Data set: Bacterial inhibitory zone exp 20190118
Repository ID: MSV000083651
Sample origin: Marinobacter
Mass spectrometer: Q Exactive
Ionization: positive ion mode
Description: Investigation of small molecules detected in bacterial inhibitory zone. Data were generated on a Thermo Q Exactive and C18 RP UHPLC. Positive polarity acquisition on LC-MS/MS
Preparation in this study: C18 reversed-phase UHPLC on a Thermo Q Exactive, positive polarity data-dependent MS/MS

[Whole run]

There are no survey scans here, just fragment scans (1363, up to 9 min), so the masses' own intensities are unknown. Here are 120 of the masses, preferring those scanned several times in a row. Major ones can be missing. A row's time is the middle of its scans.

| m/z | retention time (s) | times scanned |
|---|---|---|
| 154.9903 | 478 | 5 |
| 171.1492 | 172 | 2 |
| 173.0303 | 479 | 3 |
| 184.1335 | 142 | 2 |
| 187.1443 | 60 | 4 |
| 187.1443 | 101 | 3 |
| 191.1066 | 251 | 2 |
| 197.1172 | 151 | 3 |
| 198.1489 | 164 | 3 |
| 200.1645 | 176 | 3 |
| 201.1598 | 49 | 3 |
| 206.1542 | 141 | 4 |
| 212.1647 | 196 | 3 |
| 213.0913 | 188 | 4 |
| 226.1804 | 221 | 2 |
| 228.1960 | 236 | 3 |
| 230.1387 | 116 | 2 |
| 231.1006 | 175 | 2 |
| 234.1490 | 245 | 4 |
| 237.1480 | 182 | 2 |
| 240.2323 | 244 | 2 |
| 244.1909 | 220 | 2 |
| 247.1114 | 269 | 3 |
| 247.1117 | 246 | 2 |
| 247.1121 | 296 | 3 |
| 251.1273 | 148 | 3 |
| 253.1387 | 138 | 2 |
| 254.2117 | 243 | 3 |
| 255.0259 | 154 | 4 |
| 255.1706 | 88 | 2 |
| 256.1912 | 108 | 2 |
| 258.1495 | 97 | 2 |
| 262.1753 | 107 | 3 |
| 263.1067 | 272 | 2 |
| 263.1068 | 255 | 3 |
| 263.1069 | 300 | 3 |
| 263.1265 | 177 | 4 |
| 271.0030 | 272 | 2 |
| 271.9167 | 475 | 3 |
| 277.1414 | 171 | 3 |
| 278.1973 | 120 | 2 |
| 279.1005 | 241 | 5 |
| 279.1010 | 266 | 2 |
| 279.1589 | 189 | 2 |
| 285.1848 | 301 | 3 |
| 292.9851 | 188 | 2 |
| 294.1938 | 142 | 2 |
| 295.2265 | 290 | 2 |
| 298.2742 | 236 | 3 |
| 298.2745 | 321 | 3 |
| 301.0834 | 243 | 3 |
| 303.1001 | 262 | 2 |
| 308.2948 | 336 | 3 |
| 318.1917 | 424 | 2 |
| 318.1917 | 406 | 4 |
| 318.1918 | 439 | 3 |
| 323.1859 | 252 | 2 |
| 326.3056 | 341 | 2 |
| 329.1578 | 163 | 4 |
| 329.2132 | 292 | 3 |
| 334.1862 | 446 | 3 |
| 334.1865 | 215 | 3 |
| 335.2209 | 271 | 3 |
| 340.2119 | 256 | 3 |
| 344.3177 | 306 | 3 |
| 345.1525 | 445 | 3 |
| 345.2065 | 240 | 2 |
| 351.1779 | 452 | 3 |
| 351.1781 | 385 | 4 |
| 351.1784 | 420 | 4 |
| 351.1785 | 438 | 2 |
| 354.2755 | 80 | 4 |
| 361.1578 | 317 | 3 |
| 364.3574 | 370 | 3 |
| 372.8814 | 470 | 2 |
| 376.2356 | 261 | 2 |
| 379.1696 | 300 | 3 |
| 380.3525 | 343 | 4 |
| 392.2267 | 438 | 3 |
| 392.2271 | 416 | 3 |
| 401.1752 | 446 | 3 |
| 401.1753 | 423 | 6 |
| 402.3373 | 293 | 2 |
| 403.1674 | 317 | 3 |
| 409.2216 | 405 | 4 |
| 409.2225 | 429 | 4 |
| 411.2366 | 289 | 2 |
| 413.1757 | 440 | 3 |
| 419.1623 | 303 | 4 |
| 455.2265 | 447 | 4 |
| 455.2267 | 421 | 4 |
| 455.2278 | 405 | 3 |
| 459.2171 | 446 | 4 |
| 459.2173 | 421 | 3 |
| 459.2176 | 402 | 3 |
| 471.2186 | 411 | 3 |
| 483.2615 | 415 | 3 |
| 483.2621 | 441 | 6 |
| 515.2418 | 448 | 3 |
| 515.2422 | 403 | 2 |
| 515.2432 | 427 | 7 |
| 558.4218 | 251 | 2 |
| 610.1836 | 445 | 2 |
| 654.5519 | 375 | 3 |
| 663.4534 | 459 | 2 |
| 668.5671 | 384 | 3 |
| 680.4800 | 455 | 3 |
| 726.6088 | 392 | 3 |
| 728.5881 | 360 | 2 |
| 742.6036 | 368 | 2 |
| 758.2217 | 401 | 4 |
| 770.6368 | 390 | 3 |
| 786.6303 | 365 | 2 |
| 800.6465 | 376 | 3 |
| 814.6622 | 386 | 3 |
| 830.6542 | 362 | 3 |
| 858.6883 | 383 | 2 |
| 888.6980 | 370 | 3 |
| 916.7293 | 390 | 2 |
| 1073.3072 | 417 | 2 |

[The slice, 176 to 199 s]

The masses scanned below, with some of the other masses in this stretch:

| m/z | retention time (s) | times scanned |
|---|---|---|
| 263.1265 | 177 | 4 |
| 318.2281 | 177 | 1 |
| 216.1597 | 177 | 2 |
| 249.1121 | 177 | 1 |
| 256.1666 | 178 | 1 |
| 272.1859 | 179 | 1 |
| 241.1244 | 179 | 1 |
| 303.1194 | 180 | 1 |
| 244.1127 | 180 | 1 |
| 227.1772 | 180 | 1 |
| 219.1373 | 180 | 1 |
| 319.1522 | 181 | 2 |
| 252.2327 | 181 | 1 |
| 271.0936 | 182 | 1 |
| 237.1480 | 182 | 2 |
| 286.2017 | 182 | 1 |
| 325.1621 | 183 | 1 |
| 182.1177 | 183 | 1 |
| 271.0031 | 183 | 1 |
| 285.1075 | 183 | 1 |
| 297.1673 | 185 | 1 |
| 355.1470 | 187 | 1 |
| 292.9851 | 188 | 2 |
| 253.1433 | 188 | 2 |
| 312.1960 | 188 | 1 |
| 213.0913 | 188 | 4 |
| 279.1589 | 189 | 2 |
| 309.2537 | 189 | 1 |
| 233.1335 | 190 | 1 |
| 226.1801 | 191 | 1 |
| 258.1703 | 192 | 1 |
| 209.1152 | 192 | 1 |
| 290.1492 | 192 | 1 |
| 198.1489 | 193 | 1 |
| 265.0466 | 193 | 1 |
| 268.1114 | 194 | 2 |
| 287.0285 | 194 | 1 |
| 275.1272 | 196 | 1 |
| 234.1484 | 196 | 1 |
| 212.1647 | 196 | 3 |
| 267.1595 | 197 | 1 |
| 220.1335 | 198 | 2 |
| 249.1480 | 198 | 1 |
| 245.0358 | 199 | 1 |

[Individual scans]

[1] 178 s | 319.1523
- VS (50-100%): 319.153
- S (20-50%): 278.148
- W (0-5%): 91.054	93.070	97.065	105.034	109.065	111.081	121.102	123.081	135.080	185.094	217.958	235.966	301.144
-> Best ion formula, uncertain: C16H24NaO5+. A better scan would help confirm this. Confidence 0.77.
Peaks: 319.153: C16H24NaO5+ precursor | 185.094: C11H14NaO+ (C5H10O4 lost) | 135.080: C9H11O+ (C7H13NaO4 lost) | 123.081: C8H11O+ (C8H13NaO4 lost) | 121.102: C9H13+ (C7H11NaO5 lost) | 111.081: C7H11O+ | 109.065: C7H9O+ | 105.034: C7H5O+ | 97.065: C6H9O+ | 93.070: C7H9+ | 91.054: C7H7+

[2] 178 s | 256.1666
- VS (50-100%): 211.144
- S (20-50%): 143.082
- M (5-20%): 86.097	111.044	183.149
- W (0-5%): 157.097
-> Likely formula C12H21N3O3 ([M+H]+, ion C12H22N3O3+). Confidence 0.87. Class: Carboxylic acids and derivatives.
Peaks: 211.144: C11H19N2O2+ (CH3NO lost) | 183.149: C10H19N2O+ (C2H3NO2 lost) | 157.097: C7H13N2O2+ (C5H9NO lost) | 143.082: C6H11N2O2+ (C6H11NO lost) | 111.044: C6H7O2+ (C6H15N3O lost) | 86.097: C5H12N+ (C7H10N2O3 lost)

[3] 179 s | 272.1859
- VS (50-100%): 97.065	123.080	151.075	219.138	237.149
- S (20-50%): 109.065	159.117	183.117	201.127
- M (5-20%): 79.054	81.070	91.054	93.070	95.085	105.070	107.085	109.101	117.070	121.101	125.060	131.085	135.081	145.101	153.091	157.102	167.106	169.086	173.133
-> Best ion formula, uncertain: C14H26NO4+. Confidence 0.79.
Peaks: 237.149: C14H21O3+ (H2O + NH3 lost) | 219.138: C14H19O2+ (2 H2O + NH3 lost) | 201.127: C14H17O+ | 183.117: C14H15+ | 173.133: C13H17+ | 169.086: C9H13O3+ (C5H13NO lost) | 167.106: C10H15O2+ (C4H11NO2 lost) | 159.117: C12H15+ | 157.102: C12H13+ | 153.091: C9H13O2+ (C5H13NO2 lost) | 145.101: C11H13+ | 135.081: C9H11O+ | 131.085: C10H11+ | 125.060: C7H9O2+ (C7H17NO2 lost) | 123.080: C8H11O+ (C6H15NO3 lost) | 121.101: C9H13+ (C5H13NO4 lost) | 117.070: C9H9+ | 109.101: C8H13+ (C6H13NO4 lost) | 109.065: C7H9O+ (C7H17NO3 lost) | 107.085: C8H11+ (C6H15NO4 lost) | 105.070: C8H9+ | 97.065: C6H9O+ (C8H17NO3 lost) | 95.085: C7H11+ (C7H15NO4 lost) | 93.070: C7H9+ (C7H17NO4 lost) | 91.054: C7H7+ | 81.070: C6H9+ (C8H17NO4 lost) | 79.054: C6H7+ (C8H19NO4 lost)

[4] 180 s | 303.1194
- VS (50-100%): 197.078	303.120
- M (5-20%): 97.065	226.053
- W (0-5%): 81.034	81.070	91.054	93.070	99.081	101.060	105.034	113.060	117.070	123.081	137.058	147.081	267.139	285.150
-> Likely formula C15H20O5 ([M+Na]+, ion C15H20NaO5+). Confidence 0.96.
Peaks: 303.120: C15H20NaO5+ precursor | 197.078: C8H14NaO4+ (C7H6O lost) | 147.081: C10H11O+ (C5H9NaO4 lost) | 137.058: C6H10NaO2+ (C9H10O3 lost) | 123.081: C8H11O+ (C7H9NaO4 lost) | 117.070: C9H9+ (C6H11NaO5 lost) | 113.060: C6H9O2+ (C9H11NaO3 lost) | 105.034: C7H5O+ (C8H15NaO4 lost) | 101.060: C5H9O2+ | 99.081: C6H11O+ | 97.065: C6H9O+ | 93.070: C7H9+ | 91.054: C7H7+ | 81.070: C6H9+ | 81.034: C5H5O+

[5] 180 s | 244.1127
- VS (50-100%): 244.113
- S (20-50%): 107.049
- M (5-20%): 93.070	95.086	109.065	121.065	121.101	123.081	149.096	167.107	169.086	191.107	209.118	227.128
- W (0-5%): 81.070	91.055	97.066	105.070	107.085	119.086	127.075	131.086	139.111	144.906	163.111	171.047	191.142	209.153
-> Fragments with one fitting formula: 149.096 C10H13O+, 123.081 C8H11O+, 121.101 C9H13+, 121.065 C8H9O+, 119.086 C9H11+, 109.065 C7H9O+, 107.085 C8H11+, 105.070 C8H9+, 97.066 C6H9O+, 95.086 C7H11+, 93.070 C7H9+, 91.055 C7H7+, 81.070 C6H9+. Formula: undetermined. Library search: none.

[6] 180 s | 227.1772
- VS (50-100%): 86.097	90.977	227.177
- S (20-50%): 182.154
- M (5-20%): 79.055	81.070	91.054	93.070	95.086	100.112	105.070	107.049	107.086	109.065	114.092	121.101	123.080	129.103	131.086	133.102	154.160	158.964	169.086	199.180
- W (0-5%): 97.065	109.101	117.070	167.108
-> Likely formula C12H22N2O2 ([M+H]+, ion C12H23N2O2+). Confidence 0.95.
Peaks: 227.177: C12H23N2O2+ precursor | 199.180: C11H23N2O+ (CO lost) | 182.154: C11H20NO+ (CH3NO lost) | 167.108: C10H15O2+ (C2H8N2 lost) | 154.160: C10H20N+ (C2H3NO2 lost) | 133.102: C10H13+ | 131.086: C10H11+ | 129.103: C6H13N2O+ (C6H10O lost) | 123.080: C8H11O+ (C4H12N2O lost) | 121.101: C9H13+ (C3H10N2O2 lost) | 117.070: C9H9+ | 114.092: C6H12NO+ (C6H11NO lost) | 109.101: C8H13+ (C4H10N2O2 lost) | 109.065: C7H9O+ (C5H14N2O lost) | 107.086: C8H11+ (C4H12N2O2 lost) | 107.049: C7H7O+ | 105.070: C8H9+ | 100.112: C6H14N+ (C6H9NO2 lost) | 97.065: C6H9O+ (C6H14N2O lost) | 95.086: C7H11+ (C5H12N2O2 lost) | 93.070: C7H9+ (C5H14N2O2 lost) | 91.054: C7H7+ | 86.097: C5H12N+ (C7H11NO2 lost) | 81.070: C6H9+ (C6H14N2O2 lost) | 79.055: C6H7+ (C6H16N2O2 lost)
Ranked candidates for C12H22N2O2 [M+H]+: 0.11 Cyclo(L-leucyl-leucyl), CC(C)CC1NC(=O)C(CC(C)C)NC1=O | 0.89 other

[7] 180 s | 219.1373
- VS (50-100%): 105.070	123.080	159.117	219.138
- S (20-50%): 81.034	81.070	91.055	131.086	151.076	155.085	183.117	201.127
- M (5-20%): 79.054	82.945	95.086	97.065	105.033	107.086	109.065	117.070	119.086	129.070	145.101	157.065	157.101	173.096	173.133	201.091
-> The ion is C14H19O2+. Confidence 1.00.
Peaks: 219.138: C14H19O2+ precursor | 201.127: C14H17O+ (H2O lost) | 183.117: C14H15+ (2 H2O lost) | 173.133: C13H17+ (CH2O2 lost) | 173.096: C12H13O+ (C2H6O lost) | 159.117: C12H15+ (C2H4O2 lost) | 157.101: C12H13+ (C2H6O2 lost) | 157.065: C11H9O+ | 155.085: C12H11+ | 151.076: C9H11O2+ (C5H8 lost) | 145.101: C11H13+ (C3H6O2 lost) | 131.086: C10H11+ (C4H8O2 lost) | 129.070: C10H9+ (C4H10O2 lost) | 123.080: C8H11O+ (C6H8O lost) | 119.086: C9H11+ (C5H8O2 lost) | 117.070: C9H9+ (C5H10O2 lost) | 109.065: C7H9O+ (C7H10O lost) | 107.086: C8H11+ (C6H8O2 lost) | 105.070: C8H9+ (C6H10O2 lost) | 105.033: C7H5O+ (C7H14O lost) | 97.065: C6H9O+ (C8H10O lost) | 95.086: C7H11+ (C7H8O2 lost) | 91.055: C7H7+ (C7H12O2 lost) | 81.070: C6H9+ (C8H10O2 lost) | 81.034: C5H5O+ (C9H14O lost) | 79.054: C6H7+ (C8H12O2 lost)

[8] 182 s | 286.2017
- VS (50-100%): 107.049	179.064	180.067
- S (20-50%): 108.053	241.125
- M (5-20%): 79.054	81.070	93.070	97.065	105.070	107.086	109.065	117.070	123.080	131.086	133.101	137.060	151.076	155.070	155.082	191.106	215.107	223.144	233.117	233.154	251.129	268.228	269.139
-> The ion is C15H28NO4+. A better scan would help confirm this. Much of the strong signal is not assigned to this ion.

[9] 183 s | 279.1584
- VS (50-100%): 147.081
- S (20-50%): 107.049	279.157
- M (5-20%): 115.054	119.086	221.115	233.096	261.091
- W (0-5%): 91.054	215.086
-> The ion is C16H23O4+. Confidence 1.00.
Peaks: 279.157: C16H23O4+ precursor | 147.081: C10H11O+ (C6H12O3 lost) | 119.086: C9H11+ (C7H12O4 lost) | 115.054: C9H7+ (C7H16O4 lost) | 107.049: C7H7O+ (C9H16O3 lost) | 91.054: C7H7+ (C9H16O4 lost)

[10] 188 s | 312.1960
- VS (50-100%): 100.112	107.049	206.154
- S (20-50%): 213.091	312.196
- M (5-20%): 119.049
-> Likely formula C20H25NO2 ([M+H]+, ion C20H26NO2+). Confidence 0.92.
Peaks: 312.196: C20H26NO2+ precursor | 213.091: C14H13O2+ (C6H13N lost) | 206.154: C13H20NO+ (C7H6O lost) | 119.049: C8H7O+ (C12H19NO lost) | 107.049: C7H7O+ | 100.112: C6H14N+

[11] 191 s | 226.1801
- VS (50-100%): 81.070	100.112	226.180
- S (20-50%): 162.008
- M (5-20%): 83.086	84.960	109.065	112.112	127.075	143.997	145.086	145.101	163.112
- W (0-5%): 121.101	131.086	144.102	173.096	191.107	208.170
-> Likely formula C13H23NO2 ([M+H]+, ion C13H24NO2+). Confidence 0.86.
Peaks: 226.180: C13H24NO2+ precursor | 208.170: C13H22NO+ (H2O lost) | 163.112: C11H15O+ | 145.101: C11H13+ | 144.102: C7H14NO2+ (C6H10 lost) | 131.086: C10H11+ | 127.075: C7H11O2+ (C6H13N lost) | 121.101: C9H13+ (C4H11NO2 lost) | 112.112: C7H14N+ (C6H10O2 lost) | 109.065: C7H9O+ (C6H15NO lost) | 100.112: C6H14N+ (C7H10O2 lost) | 83.086: C6H11+ (C7H13NO2 lost) | 81.070: C6H9+ (C7H15NO2 lost)

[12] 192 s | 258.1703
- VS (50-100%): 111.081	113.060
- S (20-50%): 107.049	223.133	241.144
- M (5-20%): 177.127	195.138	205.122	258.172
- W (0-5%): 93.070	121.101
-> The ion is C13H24NO4+. Confidence 1.00.
Peaks: 258.172: C13H24NO4+ precursor | 241.144: C13H21O4+ (NH3 lost) | 223.133: C13H19O3+ (H2O + NH3 lost) | 205.122: C13H17O2+ (2 H2O + NH3 lost) | 195.138: C12H19O2+ (CH5NO2 lost) | 177.127: C12H17O+ | 121.101: C9H13+ (C4H11NO4 lost) | 113.060: C6H9O2+ (C7H15NO2 lost) | 111.081: C7H11O+ (C6H13NO3 lost) | 107.049: C7H7O+ | 93.070: C7H9+ (C6H15NO4 lost)

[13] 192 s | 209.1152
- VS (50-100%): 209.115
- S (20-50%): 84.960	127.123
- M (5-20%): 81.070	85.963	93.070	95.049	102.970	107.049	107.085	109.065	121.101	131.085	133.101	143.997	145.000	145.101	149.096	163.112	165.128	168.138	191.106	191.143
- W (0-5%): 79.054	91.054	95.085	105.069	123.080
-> Best ion formula, uncertain: C10H18NaO3+. The call may need more than this one scan.

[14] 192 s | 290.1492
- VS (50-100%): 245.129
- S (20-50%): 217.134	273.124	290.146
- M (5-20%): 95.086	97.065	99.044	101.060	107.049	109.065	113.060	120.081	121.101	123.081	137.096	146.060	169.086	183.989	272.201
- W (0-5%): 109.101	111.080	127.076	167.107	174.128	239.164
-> Best ion formula, uncertain: C15H20N3O3+. Confidence 0.85.
Peaks: 273.124: C15H17N2O3+ (NH3 lost) | 245.129: C14H17N2O2+ (CH3NO lost) | 217.134: C13H17N2O+ (C2H3NO2 lost) | 174.128: C12H16N+ (C3H4N2O3 lost) | 169.086: C9H13O3+ (C6H7N3 lost) | 167.107: C10H15O2+ (C5H5N3O lost) | 146.060: C9H8NO+ (C6H12N2O2 lost) | 137.096: C9H13O+ (C6H7N3O2 lost) | 127.076: C7H11O2+ (C8H9N3O lost) | 123.081: C8H11O+ (C7H9N3O2 lost) | 121.101: C9H13+ (C6H7N3O3 lost) | 120.081: C8H10N+ (C7H10N2O3 lost) | 113.060: C6H9O2+ (C9H11N3O lost) | 111.080: C7H11O+ (C8H9N3O2 lost) | 109.101: C8H13+ (C7H7N3O3 lost) | 109.065: C7H9O+ (C8H11N3O2 lost) | 107.049: C7H7O+ (C8H13N3O2 lost) | 101.060: C5H9O2+ (C10H11N3O lost) | 99.044: C5H7O2+ (C10H13N3O lost) | 97.065: C6H9O+ (C9H11N3O2 lost) | 95.086: C7H11+ (C8H9N3O3 lost)

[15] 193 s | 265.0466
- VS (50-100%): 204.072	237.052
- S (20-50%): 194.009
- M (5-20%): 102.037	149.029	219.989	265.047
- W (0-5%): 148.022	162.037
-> Best ion formula, uncertain: C12H13N2OS2+. Confidence 0.59.
Peaks: 265.047: C12H13N2OS2+ precursor | 237.052: C11H13N2S2+ (CO lost) | 219.989: C10H6NOS2+ (C2H7N lost) | 204.072: C11H12N2S+• | 194.009: C9H8NS2+ (C3H5NO lost) | 162.037: C9H8NS+ (C3H5NOS lost) | 149.029: C8H7NS+• | 148.022: C8H6NS+ (C4H7NOS lost) | 102.037: C4H8NS+ (C8H5NOS lost)
Ranked candidates for C12H12N2OS2 [M+H]+: 0.13 CN(C)C=C(SC=O)c1nc2ccccc2s1 (in silico) | 0.87 other

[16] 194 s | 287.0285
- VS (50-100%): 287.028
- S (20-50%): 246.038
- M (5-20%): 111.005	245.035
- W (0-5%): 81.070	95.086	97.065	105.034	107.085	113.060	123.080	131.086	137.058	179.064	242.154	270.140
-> Fragments with one fitting formula: 81.070 C6H9+. Formula: undetermined. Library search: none.

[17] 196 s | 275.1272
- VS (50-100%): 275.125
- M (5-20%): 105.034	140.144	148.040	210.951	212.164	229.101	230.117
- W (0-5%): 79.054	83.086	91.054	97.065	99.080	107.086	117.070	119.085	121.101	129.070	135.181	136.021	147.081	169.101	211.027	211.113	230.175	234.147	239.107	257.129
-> Best ion formula, uncertain: C14H20NaO4+. This ion alone may not settle the call.

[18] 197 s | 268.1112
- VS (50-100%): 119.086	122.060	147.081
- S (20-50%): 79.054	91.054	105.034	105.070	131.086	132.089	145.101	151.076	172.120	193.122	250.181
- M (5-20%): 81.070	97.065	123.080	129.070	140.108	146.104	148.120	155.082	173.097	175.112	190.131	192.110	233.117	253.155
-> Fragments with one fitting formula: 145.101 C11H13+, 140.108 C8H14NO+, 131.086 C10H11+, 129.070 C10H9+, 119.086 C9H11+, 105.070 C8H9+, 91.054 C7H7+, 81.070 C6H9+, 79.054 C6H7+. Possible markers: 91.054 (benzyl or tropylium). Tentative formulas, best first: C12H18N3O2S+, score 0.35. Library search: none.

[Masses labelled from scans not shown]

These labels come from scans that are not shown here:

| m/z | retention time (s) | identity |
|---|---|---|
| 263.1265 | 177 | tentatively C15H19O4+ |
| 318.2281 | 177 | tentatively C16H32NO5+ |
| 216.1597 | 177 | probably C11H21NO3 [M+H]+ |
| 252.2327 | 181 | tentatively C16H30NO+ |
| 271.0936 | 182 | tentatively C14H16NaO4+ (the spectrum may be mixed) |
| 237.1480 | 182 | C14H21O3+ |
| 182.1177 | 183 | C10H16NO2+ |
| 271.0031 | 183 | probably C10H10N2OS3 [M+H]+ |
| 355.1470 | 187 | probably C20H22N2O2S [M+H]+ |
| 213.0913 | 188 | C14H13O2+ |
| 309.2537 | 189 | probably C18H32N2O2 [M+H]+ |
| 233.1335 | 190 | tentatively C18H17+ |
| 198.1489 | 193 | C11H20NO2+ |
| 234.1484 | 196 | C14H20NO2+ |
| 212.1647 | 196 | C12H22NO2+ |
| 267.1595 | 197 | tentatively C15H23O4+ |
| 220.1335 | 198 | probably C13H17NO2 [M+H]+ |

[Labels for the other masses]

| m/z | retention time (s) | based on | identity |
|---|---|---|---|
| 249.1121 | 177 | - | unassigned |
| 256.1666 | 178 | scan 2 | probably C12H21N3O3 [M+H]+ |
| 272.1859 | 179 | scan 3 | tentatively C14H26NO4+ |
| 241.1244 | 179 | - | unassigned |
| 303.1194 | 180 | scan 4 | probably C15H20O5 [M+Na]+ |
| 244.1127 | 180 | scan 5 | unassigned |
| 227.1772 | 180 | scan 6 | probably C12H22N2O2 [M+H]+ |
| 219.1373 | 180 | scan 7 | C14H19O2+ |
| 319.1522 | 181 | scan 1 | tentatively C16H24NaO5+ |
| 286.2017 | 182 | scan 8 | probably C15H28NO4+ (the spectrum may be mixed) |
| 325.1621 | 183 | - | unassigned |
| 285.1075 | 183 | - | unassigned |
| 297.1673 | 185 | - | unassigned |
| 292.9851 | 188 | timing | probably [M+Na]+ of the molecule that gives 271.0031 (C10H10N2OS3) |
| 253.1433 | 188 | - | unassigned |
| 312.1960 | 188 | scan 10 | probably C20H25NO2 [M+H]+ |
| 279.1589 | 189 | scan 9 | C16H23O4+ |
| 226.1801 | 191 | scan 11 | probably C13H23NO2 [M+H]+ |
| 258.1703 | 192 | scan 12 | C13H24NO4+ |
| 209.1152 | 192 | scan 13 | tentatively C10H18NaO3+ |
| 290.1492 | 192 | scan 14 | tentatively C15H20N3O3+ |
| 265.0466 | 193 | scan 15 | tentatively C12H13N2OS2+ |
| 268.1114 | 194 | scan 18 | unassigned |
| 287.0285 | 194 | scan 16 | unassigned |
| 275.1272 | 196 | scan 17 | tentatively C14H20NaO4+ |
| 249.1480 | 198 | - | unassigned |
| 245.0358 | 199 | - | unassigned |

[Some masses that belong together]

- At 183 s, 2 masses probably come from one molecule, C10H10N2OS3: 271.0031 [M+H]+ and 292.9851 [M+Na]+.